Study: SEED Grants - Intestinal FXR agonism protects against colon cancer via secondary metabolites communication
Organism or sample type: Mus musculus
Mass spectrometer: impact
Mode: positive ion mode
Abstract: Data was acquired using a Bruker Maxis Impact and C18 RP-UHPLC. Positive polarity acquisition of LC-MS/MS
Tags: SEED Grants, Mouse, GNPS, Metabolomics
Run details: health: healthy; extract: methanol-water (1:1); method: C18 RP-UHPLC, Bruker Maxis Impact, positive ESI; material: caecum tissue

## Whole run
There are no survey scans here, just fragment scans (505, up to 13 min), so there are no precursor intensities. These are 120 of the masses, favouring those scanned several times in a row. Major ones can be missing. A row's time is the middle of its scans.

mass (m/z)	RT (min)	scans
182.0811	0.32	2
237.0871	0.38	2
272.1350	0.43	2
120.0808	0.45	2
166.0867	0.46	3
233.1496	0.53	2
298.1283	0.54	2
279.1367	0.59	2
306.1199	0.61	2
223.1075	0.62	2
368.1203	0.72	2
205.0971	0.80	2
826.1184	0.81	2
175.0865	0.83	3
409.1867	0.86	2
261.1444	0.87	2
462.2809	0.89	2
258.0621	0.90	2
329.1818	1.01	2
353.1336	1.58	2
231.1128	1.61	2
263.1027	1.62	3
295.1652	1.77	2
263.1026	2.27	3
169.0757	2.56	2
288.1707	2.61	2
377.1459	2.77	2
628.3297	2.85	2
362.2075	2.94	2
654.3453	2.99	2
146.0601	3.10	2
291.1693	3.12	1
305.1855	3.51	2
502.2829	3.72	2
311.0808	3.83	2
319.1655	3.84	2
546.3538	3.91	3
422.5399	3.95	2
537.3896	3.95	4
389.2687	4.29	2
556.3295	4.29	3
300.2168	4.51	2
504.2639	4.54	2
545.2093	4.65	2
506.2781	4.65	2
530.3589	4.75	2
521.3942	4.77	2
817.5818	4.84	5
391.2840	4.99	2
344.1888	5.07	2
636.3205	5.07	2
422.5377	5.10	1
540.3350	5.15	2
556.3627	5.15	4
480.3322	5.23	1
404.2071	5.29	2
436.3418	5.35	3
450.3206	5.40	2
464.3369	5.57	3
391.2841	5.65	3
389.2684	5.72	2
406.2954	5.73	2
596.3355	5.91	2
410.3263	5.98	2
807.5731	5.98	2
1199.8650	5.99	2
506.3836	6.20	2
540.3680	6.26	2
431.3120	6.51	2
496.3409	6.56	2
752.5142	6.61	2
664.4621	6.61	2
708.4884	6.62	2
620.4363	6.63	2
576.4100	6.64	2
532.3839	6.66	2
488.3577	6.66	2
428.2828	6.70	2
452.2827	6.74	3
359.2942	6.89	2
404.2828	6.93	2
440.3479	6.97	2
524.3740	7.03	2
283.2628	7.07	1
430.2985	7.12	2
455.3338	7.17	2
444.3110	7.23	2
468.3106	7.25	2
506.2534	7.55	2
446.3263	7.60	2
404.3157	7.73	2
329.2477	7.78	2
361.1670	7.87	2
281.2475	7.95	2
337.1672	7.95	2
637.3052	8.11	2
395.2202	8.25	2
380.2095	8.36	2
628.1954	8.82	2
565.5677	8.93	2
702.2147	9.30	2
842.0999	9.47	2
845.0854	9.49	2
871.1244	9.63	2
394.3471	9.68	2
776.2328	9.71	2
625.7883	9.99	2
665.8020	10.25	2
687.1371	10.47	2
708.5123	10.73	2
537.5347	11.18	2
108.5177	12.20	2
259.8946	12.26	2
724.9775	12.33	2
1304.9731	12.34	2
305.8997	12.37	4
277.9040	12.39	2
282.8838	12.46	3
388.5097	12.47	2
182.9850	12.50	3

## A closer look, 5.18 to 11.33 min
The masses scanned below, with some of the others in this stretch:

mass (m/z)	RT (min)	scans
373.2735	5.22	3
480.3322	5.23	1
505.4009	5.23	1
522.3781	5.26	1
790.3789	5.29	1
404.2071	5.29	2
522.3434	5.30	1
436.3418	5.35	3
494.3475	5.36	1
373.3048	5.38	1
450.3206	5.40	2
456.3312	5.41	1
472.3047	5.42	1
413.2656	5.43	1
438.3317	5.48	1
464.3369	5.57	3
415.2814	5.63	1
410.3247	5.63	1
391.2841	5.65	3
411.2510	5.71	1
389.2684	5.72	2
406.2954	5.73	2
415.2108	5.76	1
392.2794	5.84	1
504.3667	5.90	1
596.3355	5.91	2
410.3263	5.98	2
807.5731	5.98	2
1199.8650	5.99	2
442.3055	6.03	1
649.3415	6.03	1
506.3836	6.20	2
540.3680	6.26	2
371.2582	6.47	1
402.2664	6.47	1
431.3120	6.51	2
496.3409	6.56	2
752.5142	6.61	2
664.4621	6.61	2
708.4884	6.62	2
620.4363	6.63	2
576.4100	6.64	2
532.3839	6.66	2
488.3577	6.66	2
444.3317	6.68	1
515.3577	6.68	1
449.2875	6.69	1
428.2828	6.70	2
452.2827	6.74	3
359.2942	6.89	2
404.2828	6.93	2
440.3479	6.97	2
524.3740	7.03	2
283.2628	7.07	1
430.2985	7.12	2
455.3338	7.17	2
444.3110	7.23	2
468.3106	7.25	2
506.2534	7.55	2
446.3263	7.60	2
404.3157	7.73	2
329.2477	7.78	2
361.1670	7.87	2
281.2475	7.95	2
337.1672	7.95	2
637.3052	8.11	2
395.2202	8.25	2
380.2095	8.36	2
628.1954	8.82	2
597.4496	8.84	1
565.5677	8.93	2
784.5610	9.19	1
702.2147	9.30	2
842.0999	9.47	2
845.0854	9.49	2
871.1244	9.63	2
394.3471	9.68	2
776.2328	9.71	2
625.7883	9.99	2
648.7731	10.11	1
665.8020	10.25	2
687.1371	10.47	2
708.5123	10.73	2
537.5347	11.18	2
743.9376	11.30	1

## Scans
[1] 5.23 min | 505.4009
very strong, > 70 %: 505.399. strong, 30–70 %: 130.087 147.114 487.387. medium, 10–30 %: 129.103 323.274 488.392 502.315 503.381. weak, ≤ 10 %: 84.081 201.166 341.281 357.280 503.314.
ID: Tentative composition C30H53N2O4+. A better scan would help confirm this.

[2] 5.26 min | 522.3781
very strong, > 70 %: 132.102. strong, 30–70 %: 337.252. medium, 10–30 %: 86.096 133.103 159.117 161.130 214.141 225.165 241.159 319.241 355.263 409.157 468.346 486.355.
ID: Composition C30H52NO6+; not identified further. A better scan would help confirm this.

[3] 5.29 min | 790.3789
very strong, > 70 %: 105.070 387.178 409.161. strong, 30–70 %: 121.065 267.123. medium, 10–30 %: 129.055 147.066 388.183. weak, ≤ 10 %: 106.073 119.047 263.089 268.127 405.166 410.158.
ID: Tentative composition C44H56NO12+. Another ion of the same compound would help confirm this.

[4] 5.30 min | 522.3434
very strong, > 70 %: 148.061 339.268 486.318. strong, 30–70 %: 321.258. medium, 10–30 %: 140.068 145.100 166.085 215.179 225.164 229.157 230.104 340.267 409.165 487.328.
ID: Tentatively Glu-DCA, CC(CCC(=O)NC(CCC(=O)O)C(=O)O)C1CCC2C3CCC4CC(O)CCC4(C)C3CC(O)C12C or a related isomer (C29H47NO7, [M+H]+).

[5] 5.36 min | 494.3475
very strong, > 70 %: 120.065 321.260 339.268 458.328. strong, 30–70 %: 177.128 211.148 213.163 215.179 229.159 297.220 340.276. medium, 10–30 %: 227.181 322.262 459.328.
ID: Thr-DCA, CC(O)C(NC(=O)CCC(C)C1CCC2C3CCC4CC(O)CCC4(C)C3CC(O)C12C)C(=O)O or a close isomer (C28H47NO6, [M+H]+).

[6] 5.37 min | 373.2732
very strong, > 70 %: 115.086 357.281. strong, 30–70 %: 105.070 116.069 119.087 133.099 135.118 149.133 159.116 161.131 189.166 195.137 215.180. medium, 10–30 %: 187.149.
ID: Composition C24H37O3+; not identified further.

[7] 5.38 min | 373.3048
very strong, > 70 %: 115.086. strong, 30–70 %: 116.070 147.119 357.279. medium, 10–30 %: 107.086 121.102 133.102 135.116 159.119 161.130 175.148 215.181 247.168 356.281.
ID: Tentative composition C20H41N2O4+. A better scan would help confirm this.
Annotated peaks: 107.086 C8H11+ | 115.086 C5H11N2O+ | 116.070 C5H10NO2+ | 133.102 C10H13+ | 135.116 C10H15+ | 175.148 C13H19+

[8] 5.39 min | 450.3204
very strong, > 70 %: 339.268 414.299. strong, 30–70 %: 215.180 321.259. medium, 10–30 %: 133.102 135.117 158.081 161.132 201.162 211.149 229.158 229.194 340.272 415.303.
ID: [M+H]+ of C26H43NO5, probably Glycoursodeoxycholic acid, CC(CCC(=O)NCC(=O)O)C1CCC2C3C(O)CC4CC(O)CCC4(C)C3CCC12C.
Ranked candidates for C26H43NO5 [M+H]+: 81% Glycoursodeoxycholic acid, CC(CCC(=O)NCC(=O)O)C1CCC2C3C(O)CC4CC(O)CCC4(C)C3CCC12C | 3% glycodeoxycholic acid, CC(CCC(=O)NCC(=O)O)C1CCC2C3CCC4CC(O)CCC4(C)C3CC(O)C12C | 16% not listed
Annotated peaks: 133.102 C10H13+ | 135.117 C10H15+ | 158.081 C7H12NO3+ (*C(C)CCC(=O)NCC(=O)O) | 161.132 C12H17+ | 211.149 C16H19+ | 215.180 C16H23+ | 229.158 C16H21O+ | 229.194 C17H25+ | 321.259 C24H33+ | 339.268 C24H35O+ | 414.299 C26H40NO3+

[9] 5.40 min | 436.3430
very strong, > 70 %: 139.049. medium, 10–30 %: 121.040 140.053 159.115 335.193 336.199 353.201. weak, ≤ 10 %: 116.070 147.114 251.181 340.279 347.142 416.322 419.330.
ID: Composition C26H46NO4+; not identified further. A better scan would help confirm this. Much of the strong signal is not assigned to this ion.

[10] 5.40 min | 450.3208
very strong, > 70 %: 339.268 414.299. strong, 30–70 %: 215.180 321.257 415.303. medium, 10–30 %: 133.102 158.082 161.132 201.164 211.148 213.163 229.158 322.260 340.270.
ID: [M+H]+ of C26H43NO5, probably Glycoursodeoxycholic acid, CC(CCC(=O)NCC(=O)O)C1CCC2C3C(O)CC4CC(O)CCC4(C)C3CCC12C.
Ranked candidates for C26H43NO5 [M+H]+: 81% Glycoursodeoxycholic acid, CC(CCC(=O)NCC(=O)O)C1CCC2C3C(O)CC4CC(O)CCC4(C)C3CCC12C | 3% glycodeoxycholic acid, CC(CCC(=O)NCC(=O)O)C1CCC2C3CCC4CC(O)CCC4(C)C3CC(O)C12C | 16% not listed
Annotated peaks: 158.082 C7H12NO3+ (*C(C)CCC(=O)NCC(=O)O) | 161.132 C12H17+ | 201.164 C15H21+ | 211.148 C16H19+ | 215.180 C16H23+ | 229.158 C16H21O+ | 321.257 C24H33+ | 339.268 C24H35O+ | 414.299 C26H40NO3+

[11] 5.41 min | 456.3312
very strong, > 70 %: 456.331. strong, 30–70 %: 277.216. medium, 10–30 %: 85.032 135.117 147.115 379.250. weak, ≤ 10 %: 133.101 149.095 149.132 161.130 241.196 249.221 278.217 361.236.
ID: Tentative composition C25H46NO6+.
Annotated peaks: 133.101 C10H13+ | 135.117 C10H15+ | 149.095 C10H13O+ | 149.132 C11H17+ | 241.196 C18H25+ | 249.221 C17H29O+ | 277.216 C18H29O2+ | 361.236 C22H33O4+ | 456.331 C25H46NO6+ precursor

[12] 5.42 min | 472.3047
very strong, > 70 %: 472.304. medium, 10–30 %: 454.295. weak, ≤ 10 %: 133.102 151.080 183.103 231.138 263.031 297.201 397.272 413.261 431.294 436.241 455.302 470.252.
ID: Tentative composition C26H43NNaO5+. A better scan would help confirm this.

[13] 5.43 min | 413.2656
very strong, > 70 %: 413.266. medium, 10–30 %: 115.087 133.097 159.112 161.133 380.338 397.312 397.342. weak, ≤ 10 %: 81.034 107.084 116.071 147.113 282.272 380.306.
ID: Tentative composition C24H38NaO4+.

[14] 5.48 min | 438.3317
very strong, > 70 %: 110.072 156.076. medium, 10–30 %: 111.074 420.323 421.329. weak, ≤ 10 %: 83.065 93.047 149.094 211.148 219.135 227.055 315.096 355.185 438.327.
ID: Likely formula C24H43N3O4 ([M+H]+, ion C24H44N3O4+). Likely class: Carboxylic acids and derivatives.
Ranked candidates for C24H43N3O4 [M+H]+: 13% CCCCCCCCCCCCCCCC(O)CC(=O)NC(Cc1cnc[nH]1)C(=O)O (in silico) | 5% CCCCCCCCCCCCCCCCC(O)C(=O)NC(Cc1cnc[nH]1)C(=O)O (in silico) | 82% not listed
Annotated peaks: 156.076 C6H10N3O2+ | 211.148 C16H19+ | 420.323 C24H42N3O3+ | 421.329 C24H43N3O3+•

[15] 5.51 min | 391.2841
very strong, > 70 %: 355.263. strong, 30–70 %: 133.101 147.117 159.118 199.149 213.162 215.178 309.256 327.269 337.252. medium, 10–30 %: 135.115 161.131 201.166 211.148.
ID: Likely formula C24H38O4 ([M+H]+, ion C24H39O4+).

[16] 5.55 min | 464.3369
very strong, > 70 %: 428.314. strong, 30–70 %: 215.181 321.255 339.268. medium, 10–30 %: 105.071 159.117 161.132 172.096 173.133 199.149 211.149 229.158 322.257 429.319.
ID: Composition C27H46NO5+; not identified further.

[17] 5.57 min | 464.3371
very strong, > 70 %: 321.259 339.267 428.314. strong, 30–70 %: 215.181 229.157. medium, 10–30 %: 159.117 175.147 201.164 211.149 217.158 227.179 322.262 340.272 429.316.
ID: Composition C27H46NO5+; not identified further.

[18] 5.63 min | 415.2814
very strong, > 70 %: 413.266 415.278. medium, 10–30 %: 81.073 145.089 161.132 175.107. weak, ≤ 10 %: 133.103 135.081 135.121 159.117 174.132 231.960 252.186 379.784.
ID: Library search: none. No formula scored well. By mass alone: 161.132 C12H17+, 159.117 C12H15+.

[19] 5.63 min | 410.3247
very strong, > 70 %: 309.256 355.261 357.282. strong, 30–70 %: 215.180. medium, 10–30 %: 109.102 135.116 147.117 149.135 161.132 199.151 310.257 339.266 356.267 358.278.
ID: Tentative composition C24H44NO4+.

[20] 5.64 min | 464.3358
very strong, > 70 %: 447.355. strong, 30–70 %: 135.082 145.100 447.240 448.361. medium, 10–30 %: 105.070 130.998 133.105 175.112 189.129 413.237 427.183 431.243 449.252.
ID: Tentative composition C27H46NO5+. A better scan would help confirm this. Much of the strong signal is not assigned to this ion.

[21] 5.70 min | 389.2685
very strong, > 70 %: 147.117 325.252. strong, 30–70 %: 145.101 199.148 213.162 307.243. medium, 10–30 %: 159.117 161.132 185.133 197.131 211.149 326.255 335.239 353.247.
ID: [M+H]+ of C24H36O4; best candidate, uncertain: 3,12-Diketocholanic acid, CC(CCC(=O)O)C1CCC2C3CCC4CC(=O)CCC4(C)C3CC(=O)C12C.
Ranked candidates for C24H36O4 [M+H]+: 68% 3,12-Diketocholanic acid, CC(CCC(=O)O)C1CCC2C3CCC4CC(=O)CCC4(C)C3CC(=O)C12C | 3% 7,12-Dioxo-5beta-cholan-24-oic acid, CC(CCC(=O)O)C1CCC2C3C(=O)CC4CCCCC4(C)C3CC(=O)C12C | 29% not listed
Annotated peaks: 145.101 C11H13+ | 147.117 C11H15+ | 159.117 C12H15+ | 161.132 C12H17+ | 185.133 C14H17+ | 197.131 C15H17+ | 199.148 C15H19+ | 211.149 C16H19+ | 307.243 C23H31+ | 325.252 C23H33O+ | 353.247 C24H33O2+

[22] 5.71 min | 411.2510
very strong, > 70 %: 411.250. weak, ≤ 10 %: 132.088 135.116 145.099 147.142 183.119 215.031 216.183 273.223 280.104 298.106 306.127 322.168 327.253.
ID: Elutes with scan 21, and the two masses fit one molecule, C24H36O4, as [M+H]+ there and [M+Na]+ here. The ion is then C24H36NaO4+.

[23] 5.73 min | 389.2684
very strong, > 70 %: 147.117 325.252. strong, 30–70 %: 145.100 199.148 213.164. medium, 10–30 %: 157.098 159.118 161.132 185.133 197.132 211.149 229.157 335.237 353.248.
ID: [M+H]+ of C24H36O4; best candidate, uncertain: 3,12-Diketocholanic acid, CC(CCC(=O)O)C1CCC2C3CCC4CC(=O)CCC4(C)C3CC(=O)C12C.
Ranked candidates for C24H36O4 [M+H]+: 67% 3,12-Diketocholanic acid, CC(CCC(=O)O)C1CCC2C3CCC4CC(=O)CCC4(C)C3CC(=O)C12C | 3% 7,12-Dioxo-5beta-cholan-24-oic acid, CC(CCC(=O)O)C1CCC2C3C(=O)CC4CCCCC4(C)C3CC(=O)C12C | 30% not listed
Annotated peaks: 145.100 C11H13+ | 147.117 C11H15+ | 159.118 C12H15+ | 161.132 C12H17+ | 185.133 C14H17+ | 197.132 C15H17+ | 199.148 C15H19+ | 211.149 C16H19+ | 213.164 C16H21+ | 325.252 C23H33O+ | 335.237 C24H31O+ | 353.248 C24H33O2+

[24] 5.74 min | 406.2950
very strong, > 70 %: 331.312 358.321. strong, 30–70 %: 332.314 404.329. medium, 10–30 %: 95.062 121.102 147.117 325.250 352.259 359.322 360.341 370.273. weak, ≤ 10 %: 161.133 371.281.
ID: Elutes with scan 21, and the two masses fit one molecule, C24H36O4, as [M+H]+ there and [M+NH4]+ here. So this ion is probably C24H40NO4+.

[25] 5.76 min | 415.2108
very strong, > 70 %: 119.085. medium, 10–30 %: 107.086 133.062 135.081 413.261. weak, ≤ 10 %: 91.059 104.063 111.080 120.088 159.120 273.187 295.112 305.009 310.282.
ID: Tentative composition C24H31O6+.
Annotated peaks: 107.086 C8H11+ | 111.080 C7H11O+ | 119.085 C9H11+ | 135.081 C9H11O+

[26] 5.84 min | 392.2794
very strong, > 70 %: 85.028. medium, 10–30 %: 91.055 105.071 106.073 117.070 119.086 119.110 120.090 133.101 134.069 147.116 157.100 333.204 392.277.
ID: Composition C23H38NO4+; not identified further.

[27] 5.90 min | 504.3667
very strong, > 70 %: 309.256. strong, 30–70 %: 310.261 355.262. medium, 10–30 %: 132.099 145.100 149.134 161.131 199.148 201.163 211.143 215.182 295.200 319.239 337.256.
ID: Composition C30H50NO5+; not identified further. A better scan would help confirm this.

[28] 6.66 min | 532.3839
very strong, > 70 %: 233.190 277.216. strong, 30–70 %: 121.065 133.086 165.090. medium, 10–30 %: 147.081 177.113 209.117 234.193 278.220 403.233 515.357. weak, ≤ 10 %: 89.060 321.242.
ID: [M+NH4]+ of C28H50O8, probably CC(C)(C)CC(C)(C)c1ccc(OCCOCCOCCOCCOCCOCCOCCO)cc1. Likely class: Benzene and substituted derivatives.
Ranked candidates for C28H50O8 [M+NH4]+: 76% CC(C)(C)CC(C)(C)c1ccc(OCCOCCOCCOCCOCCOCCOCCO)cc1 | 24% not listed
Annotated peaks: 121.065 C8H9O+ | 147.081 C10H11O+ | 165.090 C10H13O2+ | 209.117 C12H17O3+ | 233.190 C16H25O+ (*CCOc1ccc(C(C)(C)CC(C)(C)C)cc1) | 277.216 C18H29O2+ (*CCOCCOc1ccc(C(C)(C)CC(C)(C)C)cc1) | 403.233 C20H35O8+ (*c1ccc(OCCOCCOCCOCCOCCOCCOCCO)cc1) | 515.357 C28H51O8+

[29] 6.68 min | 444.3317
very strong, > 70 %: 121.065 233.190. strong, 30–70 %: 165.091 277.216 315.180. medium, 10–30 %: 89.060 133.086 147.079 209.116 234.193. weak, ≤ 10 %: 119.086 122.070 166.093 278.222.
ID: [M+NH4]+ of C24H42O6; best candidate, uncertain: CC(C)(C)CC(C)(C)c1ccc(OCCOCCOCCOCCOCCO)cc1. Likely class: Benzene and substituted derivatives.
Ranked candidates for C24H42O6 [M+NH4]+: 68% CC(C)(C)CC(C)(C)c1ccc(OCCOCCOCCOCCOCCO)cc1 | 4% CCCCCC(C)(C)c1ccc(OCCOCCOCCOCCOCCO)cc1 | 28% not listed
Annotated peaks: 119.086 C9H11+ | 121.065 C8H9O+ | 165.091 C10H13O2+ | 209.116 C12H17O3+ | 233.190 C16H25O+ | 315.180 C16H27O6+

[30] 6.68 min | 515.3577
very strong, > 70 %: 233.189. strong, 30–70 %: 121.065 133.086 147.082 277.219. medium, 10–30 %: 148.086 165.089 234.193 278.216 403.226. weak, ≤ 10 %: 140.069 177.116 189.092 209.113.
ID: Comes out with scan 28, and the two masses fit one molecule, C28H50O8, as [M+NH4]+ there and [M+H]+ here. The ion is then C28H51O8+.

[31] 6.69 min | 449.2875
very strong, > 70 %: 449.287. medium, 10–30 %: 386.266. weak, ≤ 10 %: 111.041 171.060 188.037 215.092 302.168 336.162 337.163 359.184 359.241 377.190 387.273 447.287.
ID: Appears at about the same time as scan 29, and together they fit one molecule, C24H42O6, as [M+NH4]+ there and [M+Na]+ here. [M+Na]+ of C24H42O6; best candidate, uncertain: CC(C)(C)CC(C)(C)c1ccc(OCCOCCOCCOCCOCCO)cc1. Another ion of the same compound would help confirm this.
Annotated peaks: 111.041 C4H8NaO2+ | 215.092 C10H15O5+ | 337.163 C16H26NaO6+ | 359.241 C17H36NaO6+ | 449.287 C24H42NaO6+ precursor

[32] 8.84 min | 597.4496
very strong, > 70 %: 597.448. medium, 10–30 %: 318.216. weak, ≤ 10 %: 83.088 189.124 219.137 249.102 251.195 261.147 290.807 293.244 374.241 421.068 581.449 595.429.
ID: Tentative composition C36H62NaO5+. Another ion of the same compound would help confirm this.

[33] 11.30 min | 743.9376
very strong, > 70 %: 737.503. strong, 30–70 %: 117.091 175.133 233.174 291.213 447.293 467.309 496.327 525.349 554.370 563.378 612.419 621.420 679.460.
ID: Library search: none. No formula scored well. By mass alone: 117.091 C6H13O2+.

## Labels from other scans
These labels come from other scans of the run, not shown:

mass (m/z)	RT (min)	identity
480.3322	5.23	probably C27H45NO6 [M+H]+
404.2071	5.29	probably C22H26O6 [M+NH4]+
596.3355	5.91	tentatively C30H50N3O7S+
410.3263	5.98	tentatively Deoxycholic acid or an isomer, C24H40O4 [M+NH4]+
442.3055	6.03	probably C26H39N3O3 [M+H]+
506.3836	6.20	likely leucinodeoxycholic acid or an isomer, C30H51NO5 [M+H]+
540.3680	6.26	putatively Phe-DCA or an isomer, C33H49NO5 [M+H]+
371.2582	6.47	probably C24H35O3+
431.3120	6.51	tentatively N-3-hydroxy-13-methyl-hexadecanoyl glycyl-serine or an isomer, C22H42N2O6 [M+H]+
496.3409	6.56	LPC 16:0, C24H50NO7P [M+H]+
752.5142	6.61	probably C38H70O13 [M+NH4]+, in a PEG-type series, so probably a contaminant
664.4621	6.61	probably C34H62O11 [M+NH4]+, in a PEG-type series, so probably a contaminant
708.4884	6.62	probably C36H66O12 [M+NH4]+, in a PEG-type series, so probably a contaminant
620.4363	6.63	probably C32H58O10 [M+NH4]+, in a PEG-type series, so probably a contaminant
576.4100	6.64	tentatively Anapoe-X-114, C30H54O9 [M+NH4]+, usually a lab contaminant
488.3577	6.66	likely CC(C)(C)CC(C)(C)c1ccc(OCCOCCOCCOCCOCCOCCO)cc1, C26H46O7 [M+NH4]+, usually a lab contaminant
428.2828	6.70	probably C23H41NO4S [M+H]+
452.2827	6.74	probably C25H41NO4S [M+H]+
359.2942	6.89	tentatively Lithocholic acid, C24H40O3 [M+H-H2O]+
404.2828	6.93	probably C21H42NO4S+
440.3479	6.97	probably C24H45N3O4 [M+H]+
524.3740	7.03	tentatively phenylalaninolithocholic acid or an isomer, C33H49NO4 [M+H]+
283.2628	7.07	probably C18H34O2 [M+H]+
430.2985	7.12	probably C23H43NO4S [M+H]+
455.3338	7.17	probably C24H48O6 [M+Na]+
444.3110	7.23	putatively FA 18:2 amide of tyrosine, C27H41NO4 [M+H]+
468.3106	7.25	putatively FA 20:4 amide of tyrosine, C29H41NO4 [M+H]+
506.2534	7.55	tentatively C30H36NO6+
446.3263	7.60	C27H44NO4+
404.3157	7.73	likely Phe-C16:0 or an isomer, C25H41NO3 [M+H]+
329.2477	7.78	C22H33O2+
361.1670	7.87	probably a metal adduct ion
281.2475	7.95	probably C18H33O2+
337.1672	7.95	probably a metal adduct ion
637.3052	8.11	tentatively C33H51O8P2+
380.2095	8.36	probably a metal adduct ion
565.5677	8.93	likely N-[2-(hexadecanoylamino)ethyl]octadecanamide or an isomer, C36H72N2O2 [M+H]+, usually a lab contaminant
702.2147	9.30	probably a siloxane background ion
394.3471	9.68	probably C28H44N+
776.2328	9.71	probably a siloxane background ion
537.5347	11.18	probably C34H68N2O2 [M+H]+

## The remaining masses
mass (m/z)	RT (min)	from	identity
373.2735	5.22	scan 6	probably C24H37O3+
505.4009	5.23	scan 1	tentatively C30H53N2O4+
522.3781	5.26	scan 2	probably C30H52NO6+
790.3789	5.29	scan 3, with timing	probably [2M+NH4]+ of the molecule that gives 404.2071 (C22H26O6)
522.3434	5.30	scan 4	tentatively Glu-DCA or an isomer, C29H47NO7 [M+H]+
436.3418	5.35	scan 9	probably C26H46NO4+ (the spectrum may be mixed)
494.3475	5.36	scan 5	likely Thr-DCA or an isomer, C28H47NO6 [M+H]+
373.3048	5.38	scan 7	tentatively C20H41N2O4+
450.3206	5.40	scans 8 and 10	likely Glycoursodeoxycholic acid, C26H43NO5 [M+H]+
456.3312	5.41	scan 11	tentatively C25H46NO6+
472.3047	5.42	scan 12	tentatively C26H43NNaO5+
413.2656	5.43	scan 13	tentatively C24H38NaO4+
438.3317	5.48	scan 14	probably C24H43N3O4 [M+H]+
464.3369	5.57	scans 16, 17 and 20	probably C27H46NO5+
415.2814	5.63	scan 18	unknown
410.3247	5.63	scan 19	tentatively C24H44NO4+
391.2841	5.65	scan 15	probably C24H38O4 [M+H]+
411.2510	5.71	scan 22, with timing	probably [M+Na]+ of the molecule that gives 389.2684 (tentatively 3,12-Diketocholanic acid)
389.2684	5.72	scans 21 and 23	tentatively 3,12-Diketocholanic acid, C24H36O4 [M+H]+
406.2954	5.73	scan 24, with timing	probably [M+NH4]+ of the molecule that gives 389.2684 (tentatively 3,12-Diketocholanic acid)
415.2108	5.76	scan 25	tentatively C24H31O6+
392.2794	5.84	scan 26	probably C23H38NO4+
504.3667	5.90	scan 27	probably C30H50NO5+
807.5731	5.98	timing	probably [2M+Na]+ of the molecule that gives 410.3263 (tentatively Deoxycholic acid or an isomer)
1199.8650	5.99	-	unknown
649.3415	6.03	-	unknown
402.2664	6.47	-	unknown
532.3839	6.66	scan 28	likely CC(C)(C)CC(C)(C)c1ccc(OCCOCCOCCOCCOCCOCCOCCO)cc1, C28H50O8 [M+NH4]+, usually a lab contaminant
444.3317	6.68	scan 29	tentatively CC(C)(C)CC(C)(C)c1ccc(OCCOCCOCCOCCOCCO)cc1, C24H42O6 [M+NH4]+, usually a lab contaminant
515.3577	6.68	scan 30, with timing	probably [M+H]+ of the molecule that gives 532.3839 (C28H50O8), usually a lab contaminant
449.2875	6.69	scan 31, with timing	probably [M+Na]+ of the molecule that gives 444.3317 (tentatively CC(C)(C)CC(C)(C)c1ccc(OCCOCCOCCOCCOCCO)cc1), usually a lab contaminant
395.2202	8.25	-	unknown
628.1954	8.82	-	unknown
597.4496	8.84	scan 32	tentatively C36H62NaO5+
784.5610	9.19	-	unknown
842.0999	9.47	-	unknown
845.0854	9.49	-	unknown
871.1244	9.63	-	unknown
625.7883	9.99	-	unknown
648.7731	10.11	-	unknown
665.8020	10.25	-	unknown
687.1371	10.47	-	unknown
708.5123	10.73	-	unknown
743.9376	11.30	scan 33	unknown

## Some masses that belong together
- At 5.29 min, 2 masses probably come from one molecule, C22H26O6: 404.2071 [M+NH4]+ and 790.3789 [2M+NH4]+.
- At 5.72 min, 3 masses probably come from one molecule, tentatively 3,12-Diketocholanic acid (C24H36O4): 389.2684 [M+H]+, 411.2510 [M+Na]+ and 406.2954 [M+NH4]+.
- At 5.98 min, 2 masses probably come from one molecule, tentatively Deoxycholic acid or an isomer (C24H40O4): 410.3263 [M+NH4]+ and 807.5731 [2M+Na]+.
- At 6.66 min, 2 masses probably come from one molecule, likely CC(C)(C)CC(C)(C)c1ccc(OCCOCCOCCOCCOCCOCCOCCO)cc1 (C28H50O8), usually a lab contaminant: 532.3839 [M+NH4]+ and 515.3577 [M+H]+.
- At 6.68 min, 2 masses probably come from one molecule, tentatively CC(C)(C)CC(C)(C)c1ccc(OCCOCCOCCOCCOCCO)cc1 (C24H42O6), usually a lab contaminant: 444.3317 [M+NH4]+ and 449.2875 [M+Na]+.